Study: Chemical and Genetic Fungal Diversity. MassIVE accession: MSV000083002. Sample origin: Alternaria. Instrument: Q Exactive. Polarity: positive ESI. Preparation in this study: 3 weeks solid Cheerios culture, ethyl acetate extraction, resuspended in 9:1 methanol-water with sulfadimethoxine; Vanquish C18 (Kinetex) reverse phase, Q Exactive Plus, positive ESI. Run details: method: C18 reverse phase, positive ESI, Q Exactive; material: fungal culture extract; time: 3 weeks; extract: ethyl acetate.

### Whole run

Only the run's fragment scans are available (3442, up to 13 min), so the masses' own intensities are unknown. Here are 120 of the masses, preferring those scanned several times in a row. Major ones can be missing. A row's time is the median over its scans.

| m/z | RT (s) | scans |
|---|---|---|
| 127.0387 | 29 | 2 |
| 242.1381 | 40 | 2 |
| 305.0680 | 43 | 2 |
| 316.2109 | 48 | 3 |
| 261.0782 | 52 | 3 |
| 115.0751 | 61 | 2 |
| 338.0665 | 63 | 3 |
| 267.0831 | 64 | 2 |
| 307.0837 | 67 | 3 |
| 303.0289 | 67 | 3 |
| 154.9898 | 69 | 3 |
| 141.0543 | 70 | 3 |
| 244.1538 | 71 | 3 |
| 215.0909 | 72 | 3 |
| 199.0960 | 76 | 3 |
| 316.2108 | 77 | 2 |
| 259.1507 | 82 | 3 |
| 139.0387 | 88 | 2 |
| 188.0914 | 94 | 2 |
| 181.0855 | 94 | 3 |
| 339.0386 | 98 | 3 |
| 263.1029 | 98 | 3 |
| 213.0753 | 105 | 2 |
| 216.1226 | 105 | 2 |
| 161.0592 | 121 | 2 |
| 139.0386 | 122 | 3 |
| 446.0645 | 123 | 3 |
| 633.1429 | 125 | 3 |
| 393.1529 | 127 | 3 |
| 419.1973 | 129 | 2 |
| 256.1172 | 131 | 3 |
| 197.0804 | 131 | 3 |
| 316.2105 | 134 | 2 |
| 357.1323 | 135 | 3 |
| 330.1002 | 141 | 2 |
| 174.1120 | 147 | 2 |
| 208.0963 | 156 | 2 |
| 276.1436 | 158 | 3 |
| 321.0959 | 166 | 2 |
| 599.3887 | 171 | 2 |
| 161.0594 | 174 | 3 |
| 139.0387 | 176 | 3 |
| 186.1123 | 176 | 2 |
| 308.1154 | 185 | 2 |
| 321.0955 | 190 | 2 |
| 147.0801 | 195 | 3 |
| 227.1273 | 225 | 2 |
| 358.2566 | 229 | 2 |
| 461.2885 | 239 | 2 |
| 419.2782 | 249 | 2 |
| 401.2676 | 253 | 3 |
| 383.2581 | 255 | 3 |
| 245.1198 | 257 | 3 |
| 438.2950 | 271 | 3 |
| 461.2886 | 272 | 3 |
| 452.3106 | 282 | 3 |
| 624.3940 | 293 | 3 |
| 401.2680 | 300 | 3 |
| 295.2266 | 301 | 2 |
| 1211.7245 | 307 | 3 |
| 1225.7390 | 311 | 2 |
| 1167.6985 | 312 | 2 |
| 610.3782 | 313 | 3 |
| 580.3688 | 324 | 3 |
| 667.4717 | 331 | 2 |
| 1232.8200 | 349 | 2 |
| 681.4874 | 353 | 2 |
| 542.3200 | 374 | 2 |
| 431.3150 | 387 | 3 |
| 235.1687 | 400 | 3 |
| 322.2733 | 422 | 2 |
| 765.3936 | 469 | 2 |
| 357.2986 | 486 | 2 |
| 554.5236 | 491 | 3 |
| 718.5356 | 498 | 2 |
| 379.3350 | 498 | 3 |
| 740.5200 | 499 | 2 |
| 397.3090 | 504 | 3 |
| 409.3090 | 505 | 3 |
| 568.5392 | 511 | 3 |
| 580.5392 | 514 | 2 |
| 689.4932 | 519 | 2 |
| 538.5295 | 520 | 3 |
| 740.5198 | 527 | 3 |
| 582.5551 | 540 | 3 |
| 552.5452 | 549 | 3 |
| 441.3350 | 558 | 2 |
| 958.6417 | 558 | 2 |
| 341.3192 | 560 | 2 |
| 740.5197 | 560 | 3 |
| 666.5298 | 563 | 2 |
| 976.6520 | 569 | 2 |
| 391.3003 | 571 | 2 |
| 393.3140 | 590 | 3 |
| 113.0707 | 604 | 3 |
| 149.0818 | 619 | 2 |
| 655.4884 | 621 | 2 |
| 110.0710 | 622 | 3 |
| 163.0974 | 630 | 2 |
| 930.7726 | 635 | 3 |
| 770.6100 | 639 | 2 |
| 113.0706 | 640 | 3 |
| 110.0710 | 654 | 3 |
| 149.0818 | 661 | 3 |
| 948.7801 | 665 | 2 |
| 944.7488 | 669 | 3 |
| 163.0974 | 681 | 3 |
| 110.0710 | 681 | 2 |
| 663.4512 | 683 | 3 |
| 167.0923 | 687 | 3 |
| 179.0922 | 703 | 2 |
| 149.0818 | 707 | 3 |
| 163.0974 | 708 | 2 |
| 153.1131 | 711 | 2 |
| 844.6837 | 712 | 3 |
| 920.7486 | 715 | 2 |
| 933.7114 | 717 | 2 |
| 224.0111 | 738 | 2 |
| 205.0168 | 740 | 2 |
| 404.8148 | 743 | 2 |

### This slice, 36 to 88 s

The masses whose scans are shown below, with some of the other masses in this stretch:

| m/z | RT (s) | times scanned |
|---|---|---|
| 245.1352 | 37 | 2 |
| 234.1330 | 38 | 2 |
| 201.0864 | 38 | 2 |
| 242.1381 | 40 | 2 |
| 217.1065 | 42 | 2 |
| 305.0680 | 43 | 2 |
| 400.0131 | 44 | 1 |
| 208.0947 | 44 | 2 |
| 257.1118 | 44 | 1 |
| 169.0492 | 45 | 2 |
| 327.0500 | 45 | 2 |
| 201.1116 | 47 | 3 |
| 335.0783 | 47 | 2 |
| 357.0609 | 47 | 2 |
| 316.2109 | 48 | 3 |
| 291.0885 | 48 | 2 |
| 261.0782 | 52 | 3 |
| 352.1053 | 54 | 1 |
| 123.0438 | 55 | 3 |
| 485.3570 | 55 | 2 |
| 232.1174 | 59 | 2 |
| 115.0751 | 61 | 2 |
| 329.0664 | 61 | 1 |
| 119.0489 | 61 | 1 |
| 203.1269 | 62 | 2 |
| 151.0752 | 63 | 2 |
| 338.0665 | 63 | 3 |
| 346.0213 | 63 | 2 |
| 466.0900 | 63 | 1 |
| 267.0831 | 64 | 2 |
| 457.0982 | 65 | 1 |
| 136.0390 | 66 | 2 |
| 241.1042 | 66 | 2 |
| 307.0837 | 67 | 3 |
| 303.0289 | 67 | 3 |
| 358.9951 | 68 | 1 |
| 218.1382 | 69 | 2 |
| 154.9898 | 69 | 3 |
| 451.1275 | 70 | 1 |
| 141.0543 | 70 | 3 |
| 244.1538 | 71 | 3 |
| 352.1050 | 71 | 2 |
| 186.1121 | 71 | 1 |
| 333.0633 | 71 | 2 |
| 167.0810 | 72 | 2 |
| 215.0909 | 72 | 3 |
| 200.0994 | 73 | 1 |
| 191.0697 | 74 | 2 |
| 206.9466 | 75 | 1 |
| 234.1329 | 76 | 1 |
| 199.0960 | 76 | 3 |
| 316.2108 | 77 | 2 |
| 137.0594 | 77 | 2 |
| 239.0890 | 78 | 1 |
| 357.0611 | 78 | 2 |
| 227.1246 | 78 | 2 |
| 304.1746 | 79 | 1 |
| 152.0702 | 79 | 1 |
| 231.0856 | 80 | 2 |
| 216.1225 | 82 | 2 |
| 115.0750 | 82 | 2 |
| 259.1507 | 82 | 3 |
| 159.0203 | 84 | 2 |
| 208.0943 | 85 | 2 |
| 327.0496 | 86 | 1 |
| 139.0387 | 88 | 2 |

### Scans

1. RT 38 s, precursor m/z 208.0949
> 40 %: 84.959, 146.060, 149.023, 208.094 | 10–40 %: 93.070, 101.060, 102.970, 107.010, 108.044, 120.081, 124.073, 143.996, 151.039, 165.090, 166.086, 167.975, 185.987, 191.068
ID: Losses from the precursor: NH3 to 191.068, C2H2O to 166.086, HNCO to 165.090. Small ions: 120.081 C8H10N+, 108.044 C6H6NO+, 101.060 C5H9O2+, 93.070 C7H9+. Commonly read as 120.081 (phenylalanine immonium), though other structures fit. No confident formula. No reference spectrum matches.

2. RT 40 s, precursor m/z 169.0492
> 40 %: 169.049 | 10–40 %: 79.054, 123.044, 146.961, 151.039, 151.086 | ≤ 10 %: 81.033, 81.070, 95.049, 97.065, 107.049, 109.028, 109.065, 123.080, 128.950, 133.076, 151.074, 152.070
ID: Ion C8H9O4+, likely [M+H]+ of C8H8O4; structure open. Confidence 0.80.
Assigned peaks:
- 79.054: C6H7+
- 81.033: C5H5O+
- 81.070: C6H9+
- 95.049: C6H7O+
- 97.065: C6H9O+
- 107.049: C7H7O+
- 109.028: C6H5O2+
- 123.044: C7H7O2+
- 151.039: C8H7O3+
- 169.049: C8H9O4+ (precursor)
Chance of each structure for C8H8O4 [M+H]+:
- Norcantharidin, O=C1OC(=O)C2C3CCC(O3)C12, p=9%
- 5,7,9-trioxatricyclo[6.3.0.02,6]undec-10-en-4-one, O=C1CC2C(O1)OC1OC=CC12, p=4%
- other, p=87%

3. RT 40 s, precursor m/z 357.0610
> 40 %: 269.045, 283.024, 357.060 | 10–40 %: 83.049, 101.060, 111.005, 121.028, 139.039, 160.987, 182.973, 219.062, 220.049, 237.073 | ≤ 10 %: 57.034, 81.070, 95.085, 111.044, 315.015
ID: Small ions: 139.039 C7H7O3+, 111.044 C6H7O2+, 101.060 C5H9O2+, 95.085 C7H11+, 83.049 C5H7O+, 81.070 C6H9+, 57.034 C3H5O+. No confident formula. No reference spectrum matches.

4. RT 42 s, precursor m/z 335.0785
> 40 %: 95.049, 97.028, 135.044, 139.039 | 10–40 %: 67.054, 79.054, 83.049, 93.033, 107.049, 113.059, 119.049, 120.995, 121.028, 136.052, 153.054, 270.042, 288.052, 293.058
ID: Small ions: 153.054 C8H9O3+, 139.039 C7H7O3+, 113.059 C6H9O2+, 107.049 C7H7O+, 97.028 C5H5O2+, 95.049 C6H7O+, 93.033 C6H5O+, 83.049 C5H7O+, 79.054 C6H7+, 67.054 C5H7+. Ranked ion formulas (unconfirmed): C13H19O8S+ 0.40; C16H16ClN2O4+ 0.11. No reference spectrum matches.

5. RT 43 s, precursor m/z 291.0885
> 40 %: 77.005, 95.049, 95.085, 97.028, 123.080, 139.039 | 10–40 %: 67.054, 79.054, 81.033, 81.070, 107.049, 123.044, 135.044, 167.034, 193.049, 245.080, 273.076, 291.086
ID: Ion C12H19O6S+, likely [M+H]+ of C12H18O6S; structure open. Confidence 0.74.
Assigned peaks:
- 67.054: C5H7+
- 77.005: C2H5OS+
- 79.054: C6H7+
- 81.033: C5H5O+
- 81.070: C6H9+
- 95.049: C6H7O+
- 95.085: C7H11+
- 97.028: C5H5O2+
- 107.049: C7H7O+
- 123.044: C7H7O2+
- 123.080: C8H11O+
- 135.044: C8H7O2+
- 139.039: C7H7O3+
- 167.034: C8H7O4+
- 193.049: C10H9O4+
- 291.086: C12H19O6S+ (precursor)

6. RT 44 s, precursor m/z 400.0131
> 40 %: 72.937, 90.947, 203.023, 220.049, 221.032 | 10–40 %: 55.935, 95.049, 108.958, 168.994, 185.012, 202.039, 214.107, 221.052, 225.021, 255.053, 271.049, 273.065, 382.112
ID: Small ions: 95.049 C6H7O+. No confident formula. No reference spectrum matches.

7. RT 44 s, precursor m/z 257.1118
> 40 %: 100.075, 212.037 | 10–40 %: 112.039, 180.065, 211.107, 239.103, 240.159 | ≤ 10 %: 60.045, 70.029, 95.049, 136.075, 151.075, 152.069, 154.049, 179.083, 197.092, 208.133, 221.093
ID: Ion formula probably C11H17N2O5+. Confidence 0.64.
Assigned peaks:
- 60.045: C2H6NO+
- 70.029: C3H4NO+
- 100.075: C5H10NO+
- 112.039: C5H6NO2+
- 151.075: C9H11O2+
- 152.069: C8H10NO2+
- 154.049: C7H8NO3+
- 180.065: C9H10NO3+
- 197.092: C9H13N2O3+
- 211.107: C10H15N2O3+
- 239.103: C11H15N2O4+

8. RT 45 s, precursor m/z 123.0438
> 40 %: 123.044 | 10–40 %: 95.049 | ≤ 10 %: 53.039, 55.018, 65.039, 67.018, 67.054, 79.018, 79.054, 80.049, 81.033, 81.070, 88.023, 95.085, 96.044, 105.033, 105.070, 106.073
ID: Ion formula probably C7H7O2+. Confidence 0.77.
Assigned peaks:
- 53.039: C4H5+
- 55.018: C3H3O+
- 65.039: C5H5+
- 67.018: C4H3O+
- 67.054: C5H7+
- 79.018: C5H3O+
- 79.054: C6H7+
- 81.033: C5H5O+
- 95.049: C6H7O+
- 105.033: C7H5O+
- 123.044: C7H7O2+ (precursor)

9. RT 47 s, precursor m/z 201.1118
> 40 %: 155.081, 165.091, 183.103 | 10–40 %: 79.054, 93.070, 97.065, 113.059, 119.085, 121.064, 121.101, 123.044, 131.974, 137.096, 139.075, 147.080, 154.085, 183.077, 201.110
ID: Ion C10H17O4+, likely [M+H]+ of C10H16O4; structure open. Confidence 0.86.
Assigned peaks:
- 79.054: C6H7+
- 93.070: C7H9+
- 97.065: C6H9O+
- 113.059: C6H9O2+
- 119.085: C9H11+
- 121.064: C8H9O+
- 123.044: C7H7O2+
- 137.096: C9H13O+
- 139.075: C8H11O2+
- 147.080: C10H11O+
- 165.091: C10H13O2+
- 201.110: C10H17O4+ (precursor)

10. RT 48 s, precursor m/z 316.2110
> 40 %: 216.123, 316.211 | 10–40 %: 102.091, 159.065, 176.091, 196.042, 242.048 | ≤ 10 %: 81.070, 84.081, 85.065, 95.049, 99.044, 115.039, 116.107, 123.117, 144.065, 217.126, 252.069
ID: Tentatively COC(=O)CCC(=O)OCCN1C(C)(C)CC(O)CC1(C)C (C16H29NO5, [M+H]+). Confidence 0.63.
Assigned peaks:
- 85.065: C5H9O+
- 102.091: C5H12NO+
- 115.039: C5H7O3+
- 123.117: C9H15+
- 159.065: C7H11O4+
- 176.091: C7H14NO4+
- 216.123: C10H18NO4+
- 316.211: C16H30NO5+ (precursor)
Chance of each structure for C16H29NO5 [M+H]+:
- COC(=O)CCC(=O)OCCN1C(C)(C)CC(O)CC1(C)C, p=63%
- C=C(CC(=O)OC)OOCCN1C(C)(C)CC(O)CC1(C)C, p=6%
- COC(=O)CCC(=O)OCCN1C(C)(C)CCC(O)C1(C)C, p=3%
- other, p=28%

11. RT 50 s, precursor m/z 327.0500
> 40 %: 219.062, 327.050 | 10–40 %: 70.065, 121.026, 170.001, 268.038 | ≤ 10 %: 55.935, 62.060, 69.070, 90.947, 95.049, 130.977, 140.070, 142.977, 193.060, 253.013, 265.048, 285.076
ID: Small ions: 140.070 C7H10NO2+, 95.049 C6H7O+, 70.065 C4H8N+, 69.070 C5H9+, 62.060 C2H8NO+. Commonly read as 70.065 (proline immonium), though other structures fit. No confident formula. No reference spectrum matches.

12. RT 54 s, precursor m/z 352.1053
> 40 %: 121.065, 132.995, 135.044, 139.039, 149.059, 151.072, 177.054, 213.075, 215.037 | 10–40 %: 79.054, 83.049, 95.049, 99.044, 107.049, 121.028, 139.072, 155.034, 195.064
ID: Likely calcium adduct ion: CaC15H22NO6+. Confidence 0.51.

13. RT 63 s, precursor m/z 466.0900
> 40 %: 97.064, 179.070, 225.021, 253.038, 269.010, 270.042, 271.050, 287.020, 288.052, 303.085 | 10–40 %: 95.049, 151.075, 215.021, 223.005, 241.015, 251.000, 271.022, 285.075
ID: Ranked ion formulas (unconfirmed): C19H20N3O9S+ 0.72. Top candidate: [M+H]+ of C19H19N3O9S. Under C19H20N3O9S+: fragment formulas: 303.085 C16H15O6+, 288.052 C11H14NO6S+, 270.042 C11H12NO5S+, 253.038 C8H13O7S+, 251.000 C11H7O5S+, 225.021 C10H9O4S+, 223.005 C10H7O4S+, 215.021 C5H11O7S+, 179.070 C10H11O3+, 151.075 C9H11O2+, 97.064 C6H9O+, 95.049 C6H7O+. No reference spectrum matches.

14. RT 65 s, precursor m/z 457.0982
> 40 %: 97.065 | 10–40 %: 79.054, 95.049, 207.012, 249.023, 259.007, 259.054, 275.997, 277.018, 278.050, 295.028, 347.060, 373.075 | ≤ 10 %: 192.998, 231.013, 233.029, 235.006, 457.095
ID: Small ions: 97.065 C6H9O+, 95.049 C6H7O+, 79.054 C6H7+. No confident formula. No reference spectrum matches.

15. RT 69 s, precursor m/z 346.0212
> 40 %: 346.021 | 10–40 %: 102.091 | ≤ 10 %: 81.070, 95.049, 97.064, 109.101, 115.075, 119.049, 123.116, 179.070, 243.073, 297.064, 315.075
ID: Small ions: 123.116 C9H15+, 115.075 C6H11O2+, 109.101 C8H13+, 102.091 C5H12NO+, 97.064 C6H9O+, 95.049 C6H7O+, 81.070 C6H9+. No confident formula. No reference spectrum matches.

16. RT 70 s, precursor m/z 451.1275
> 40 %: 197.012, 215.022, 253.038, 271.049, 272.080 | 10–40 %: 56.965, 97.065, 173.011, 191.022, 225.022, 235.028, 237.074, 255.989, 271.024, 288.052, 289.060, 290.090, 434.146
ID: Small ions: 97.065 C6H9O+. No confident formula. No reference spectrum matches.

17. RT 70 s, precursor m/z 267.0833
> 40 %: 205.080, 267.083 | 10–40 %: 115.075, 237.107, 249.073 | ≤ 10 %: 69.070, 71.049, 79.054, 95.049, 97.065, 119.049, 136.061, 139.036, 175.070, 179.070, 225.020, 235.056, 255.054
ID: Ion C11H16NaO6+, likely [M+Na]+ of C11H16O6; structure open.

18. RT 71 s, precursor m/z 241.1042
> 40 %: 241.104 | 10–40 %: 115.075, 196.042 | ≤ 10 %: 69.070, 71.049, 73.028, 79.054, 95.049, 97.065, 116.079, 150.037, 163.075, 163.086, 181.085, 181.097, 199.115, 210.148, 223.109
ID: The ion is C10H18NaO5+. A better scan would help confirm this.

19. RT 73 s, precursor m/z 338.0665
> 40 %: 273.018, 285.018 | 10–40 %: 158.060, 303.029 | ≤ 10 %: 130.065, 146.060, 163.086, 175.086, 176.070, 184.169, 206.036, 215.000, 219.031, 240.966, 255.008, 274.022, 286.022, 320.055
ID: Ion C12H18Cl2N3O4+, likely [M+NH4]+ of C12H14Cl2N2O4; structure open. Confidence 0.86.
Assigned peaks:
- 130.065: C9H8N+
- 146.060: C9H8NO+
- 158.060: C10H8NO+
- 163.086: C9H11N2O+
- 175.086: C10H11N2O+
- 176.070: C10H10NO2+
- 206.036: C11H9ClNO+
- 219.031: C11H8ClN2O+
- 255.008: C11H9Cl2N2O+
- 273.018: C11H11Cl2N2O2+
- 285.018: C12H11Cl2N2O2+
- 303.029: C12H13Cl2N2O3+
- 320.055: C12H16Cl2N3O3+
Chance of each structure for C12H14Cl2N2O4 [M+NH4]+:
- NC(=O)c1ccc(C(O)C(CO)NC(=O)C(Cl)Cl)cc1, p=18%
- O=CNc1ccc(C(O)C(CO)NC(=O)C(Cl)Cl)cc1 (in silico), p=12%
- other, p=70%

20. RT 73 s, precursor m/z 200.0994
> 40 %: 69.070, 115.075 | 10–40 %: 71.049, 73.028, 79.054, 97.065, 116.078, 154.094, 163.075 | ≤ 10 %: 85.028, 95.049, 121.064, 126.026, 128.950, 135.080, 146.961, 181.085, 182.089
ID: Ion C10H15O4+, likely [M+H]+ of C10H14O4; structure open. What was isolated is the M+1 isotope of that ion. Confidence 0.89.

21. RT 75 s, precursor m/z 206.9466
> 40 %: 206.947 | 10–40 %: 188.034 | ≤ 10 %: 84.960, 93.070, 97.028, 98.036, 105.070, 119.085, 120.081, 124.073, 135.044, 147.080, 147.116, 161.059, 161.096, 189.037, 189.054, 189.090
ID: No confident formula. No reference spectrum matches.

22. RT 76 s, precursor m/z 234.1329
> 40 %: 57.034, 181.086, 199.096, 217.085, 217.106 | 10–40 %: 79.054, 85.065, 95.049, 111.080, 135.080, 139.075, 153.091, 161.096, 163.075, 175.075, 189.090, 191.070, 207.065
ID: The ion is C10H20NO5+. Confidence 0.93.
Assigned peaks:
- 57.034: C3H5O+
- 79.054: C6H7+
- 85.065: C5H9O+
- 95.049: C6H7O+
- 111.080: C7H11O+
- 135.080: C9H11O+
- 139.075: C8H11O2+
- 153.091: C9H13O2+
- 163.075: C10H11O2+
- 181.086: C10H13O3+
- 199.096: C10H15O4+
- 217.106: C10H17O5+

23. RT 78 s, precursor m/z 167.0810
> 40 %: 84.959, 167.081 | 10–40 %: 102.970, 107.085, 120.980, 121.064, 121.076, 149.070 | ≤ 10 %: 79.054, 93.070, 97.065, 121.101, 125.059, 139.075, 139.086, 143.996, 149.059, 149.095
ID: Ion C8H11N2O2+, likely [M+H]+ of C8H10N2O2; structure open.

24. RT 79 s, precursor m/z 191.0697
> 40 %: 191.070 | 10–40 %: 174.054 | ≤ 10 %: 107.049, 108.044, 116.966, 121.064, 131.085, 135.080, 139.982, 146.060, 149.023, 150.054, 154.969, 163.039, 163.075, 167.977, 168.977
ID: Ion formula probably C11H11O3+. A better scan would help confirm this.

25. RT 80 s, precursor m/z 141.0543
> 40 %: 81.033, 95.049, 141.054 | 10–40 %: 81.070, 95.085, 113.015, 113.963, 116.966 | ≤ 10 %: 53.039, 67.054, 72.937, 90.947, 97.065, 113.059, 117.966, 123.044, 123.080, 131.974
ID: Ion C7H9O3+, likely [M+H]+ of C7H8O3; structure open. Confidence 0.75.
Assigned peaks:
- 53.039: C4H5+
- 67.054: C5H7+
- 81.033: C5H5O+
- 95.049: C6H7O+
- 97.065: C6H9O+
- 113.059: C6H9O2+
- 123.044: C7H7O2+
- 141.054: C7H9O3+ (precursor)

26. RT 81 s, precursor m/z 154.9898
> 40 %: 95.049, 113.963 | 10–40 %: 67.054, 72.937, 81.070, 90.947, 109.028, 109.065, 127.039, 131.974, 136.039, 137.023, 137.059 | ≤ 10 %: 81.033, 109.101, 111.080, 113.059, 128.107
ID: Likely iron adduct ion: FeC4H7N2O+. A better scan would help confirm this. Confidence 0.92.

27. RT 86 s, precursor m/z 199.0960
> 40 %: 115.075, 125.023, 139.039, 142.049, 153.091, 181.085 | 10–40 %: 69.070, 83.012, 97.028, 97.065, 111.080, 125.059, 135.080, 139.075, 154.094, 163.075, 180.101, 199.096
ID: Ion C10H15O4+, likely [M+H]+ of C10H14O4; structure open. Confidence 0.96.
Assigned peaks:
- 69.070: C5H9+
- 83.012: C4H3O2+
- 97.028: C5H5O2+
- 97.065: C6H9O+
- 111.080: C7H11O+
- 115.075: C6H11O2+
- 125.023: C6H5O3+
- 125.059: C7H9O2+
- 135.080: C9H11O+
- 139.039: C7H7O3+
- 139.075: C8H11O2+
- 153.091: C9H13O2+
- 163.075: C10H11O2+
- 181.085: C10H13O3+
- 199.096: C10H15O4+ (precursor)

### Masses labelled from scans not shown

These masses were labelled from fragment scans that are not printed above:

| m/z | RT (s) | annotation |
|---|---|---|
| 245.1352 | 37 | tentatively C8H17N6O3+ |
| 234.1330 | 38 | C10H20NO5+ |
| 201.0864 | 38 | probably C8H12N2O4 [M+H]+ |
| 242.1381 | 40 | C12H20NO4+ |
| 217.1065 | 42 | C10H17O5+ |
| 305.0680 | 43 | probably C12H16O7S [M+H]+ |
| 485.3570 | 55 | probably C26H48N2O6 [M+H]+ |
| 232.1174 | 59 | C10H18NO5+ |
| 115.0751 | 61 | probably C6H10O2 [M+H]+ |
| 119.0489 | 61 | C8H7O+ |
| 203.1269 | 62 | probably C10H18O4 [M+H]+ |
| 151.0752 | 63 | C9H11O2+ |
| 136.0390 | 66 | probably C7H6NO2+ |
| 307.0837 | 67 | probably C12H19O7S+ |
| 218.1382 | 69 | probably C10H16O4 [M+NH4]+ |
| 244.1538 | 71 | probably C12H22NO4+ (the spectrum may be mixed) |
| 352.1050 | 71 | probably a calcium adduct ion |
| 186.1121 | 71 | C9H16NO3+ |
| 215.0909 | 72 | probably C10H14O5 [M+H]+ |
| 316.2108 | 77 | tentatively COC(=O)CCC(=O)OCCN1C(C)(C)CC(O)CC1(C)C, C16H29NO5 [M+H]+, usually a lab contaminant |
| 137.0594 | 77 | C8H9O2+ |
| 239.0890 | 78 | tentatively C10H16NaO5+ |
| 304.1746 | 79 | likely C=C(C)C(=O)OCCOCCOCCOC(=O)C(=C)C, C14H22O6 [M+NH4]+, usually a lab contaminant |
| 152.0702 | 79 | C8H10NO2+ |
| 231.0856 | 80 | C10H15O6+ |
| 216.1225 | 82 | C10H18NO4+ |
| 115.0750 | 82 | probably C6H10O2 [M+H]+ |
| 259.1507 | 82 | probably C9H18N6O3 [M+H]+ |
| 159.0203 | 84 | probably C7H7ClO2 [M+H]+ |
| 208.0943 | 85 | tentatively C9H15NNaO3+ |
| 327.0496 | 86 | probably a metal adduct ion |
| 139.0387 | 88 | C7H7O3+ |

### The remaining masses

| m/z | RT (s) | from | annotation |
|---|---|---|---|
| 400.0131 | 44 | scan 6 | unknown |
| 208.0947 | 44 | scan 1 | unknown |
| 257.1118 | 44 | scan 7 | tentatively C11H17N2O5+ |
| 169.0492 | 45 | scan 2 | probably C8H8O4 [M+H]+ |
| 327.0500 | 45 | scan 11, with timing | probably [M+Na]+ of the molecule that gives 305.0680 (C12H16O7S) |
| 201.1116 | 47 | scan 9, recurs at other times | probably C10H16O4 [M+H]+ (perhaps background, or a peak's tail) |
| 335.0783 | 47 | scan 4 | unknown |
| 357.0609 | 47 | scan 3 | unknown |
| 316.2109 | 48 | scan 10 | tentatively COC(=O)CCC(=O)OCCN1C(C)(C)CC(O)CC1(C)C, C16H29NO5 [M+H]+, usually a lab contaminant |
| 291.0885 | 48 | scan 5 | probably C12H18O6S [M+H]+ |
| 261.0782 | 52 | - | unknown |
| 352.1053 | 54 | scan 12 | probably a calcium adduct ion |
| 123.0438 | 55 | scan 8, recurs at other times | tentatively C7H7O2+ (perhaps background, or a peak's tail) |
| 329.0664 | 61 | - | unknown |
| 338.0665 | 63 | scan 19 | probably C12H14Cl2N2O4 [M+NH4]+ |
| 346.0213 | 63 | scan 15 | unknown |
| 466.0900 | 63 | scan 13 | unknown |
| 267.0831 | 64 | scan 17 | probably C11H16O6 [M+Na]+ |
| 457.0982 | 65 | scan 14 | unknown |
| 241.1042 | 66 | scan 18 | probably C10H18NaO5+ |
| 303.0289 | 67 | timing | probably [M+H-H2O]+ of the molecule that gives 338.0665 (C12H14Cl2N2O4) |
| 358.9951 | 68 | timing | probably [M+K]+ of the molecule that gives 338.0665 (C12H14Cl2N2O4) |
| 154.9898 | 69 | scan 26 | probably an iron adduct ion |
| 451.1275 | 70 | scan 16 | unknown |
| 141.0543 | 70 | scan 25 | probably C7H8O3 [M+H]+ |
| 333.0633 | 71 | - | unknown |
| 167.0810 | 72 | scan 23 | probably C8H10N2O2 [M+H]+ |
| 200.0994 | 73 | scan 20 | perhaps an isotope peak of C10H15O4+ |
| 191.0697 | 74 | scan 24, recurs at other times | tentatively C11H11O3+ (perhaps background, or a peak's tail) |
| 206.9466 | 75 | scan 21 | unknown |
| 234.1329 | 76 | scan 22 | C10H20NO5+ |
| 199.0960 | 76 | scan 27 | probably C10H14O4 [M+H]+ |
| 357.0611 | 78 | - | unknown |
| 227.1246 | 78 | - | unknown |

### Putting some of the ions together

- At 43 s, 2 masses probably come from one molecule, C12H16O7S: 305.0680 [M+H]+ and 327.0500 [M+Na]+.
- At 63 s, 3 masses probably come from one molecule, C12H14Cl2N2O4: 338.0665 [M+NH4]+, 358.9951 [M+K]+ and 303.0289 [M+H-H2O]+.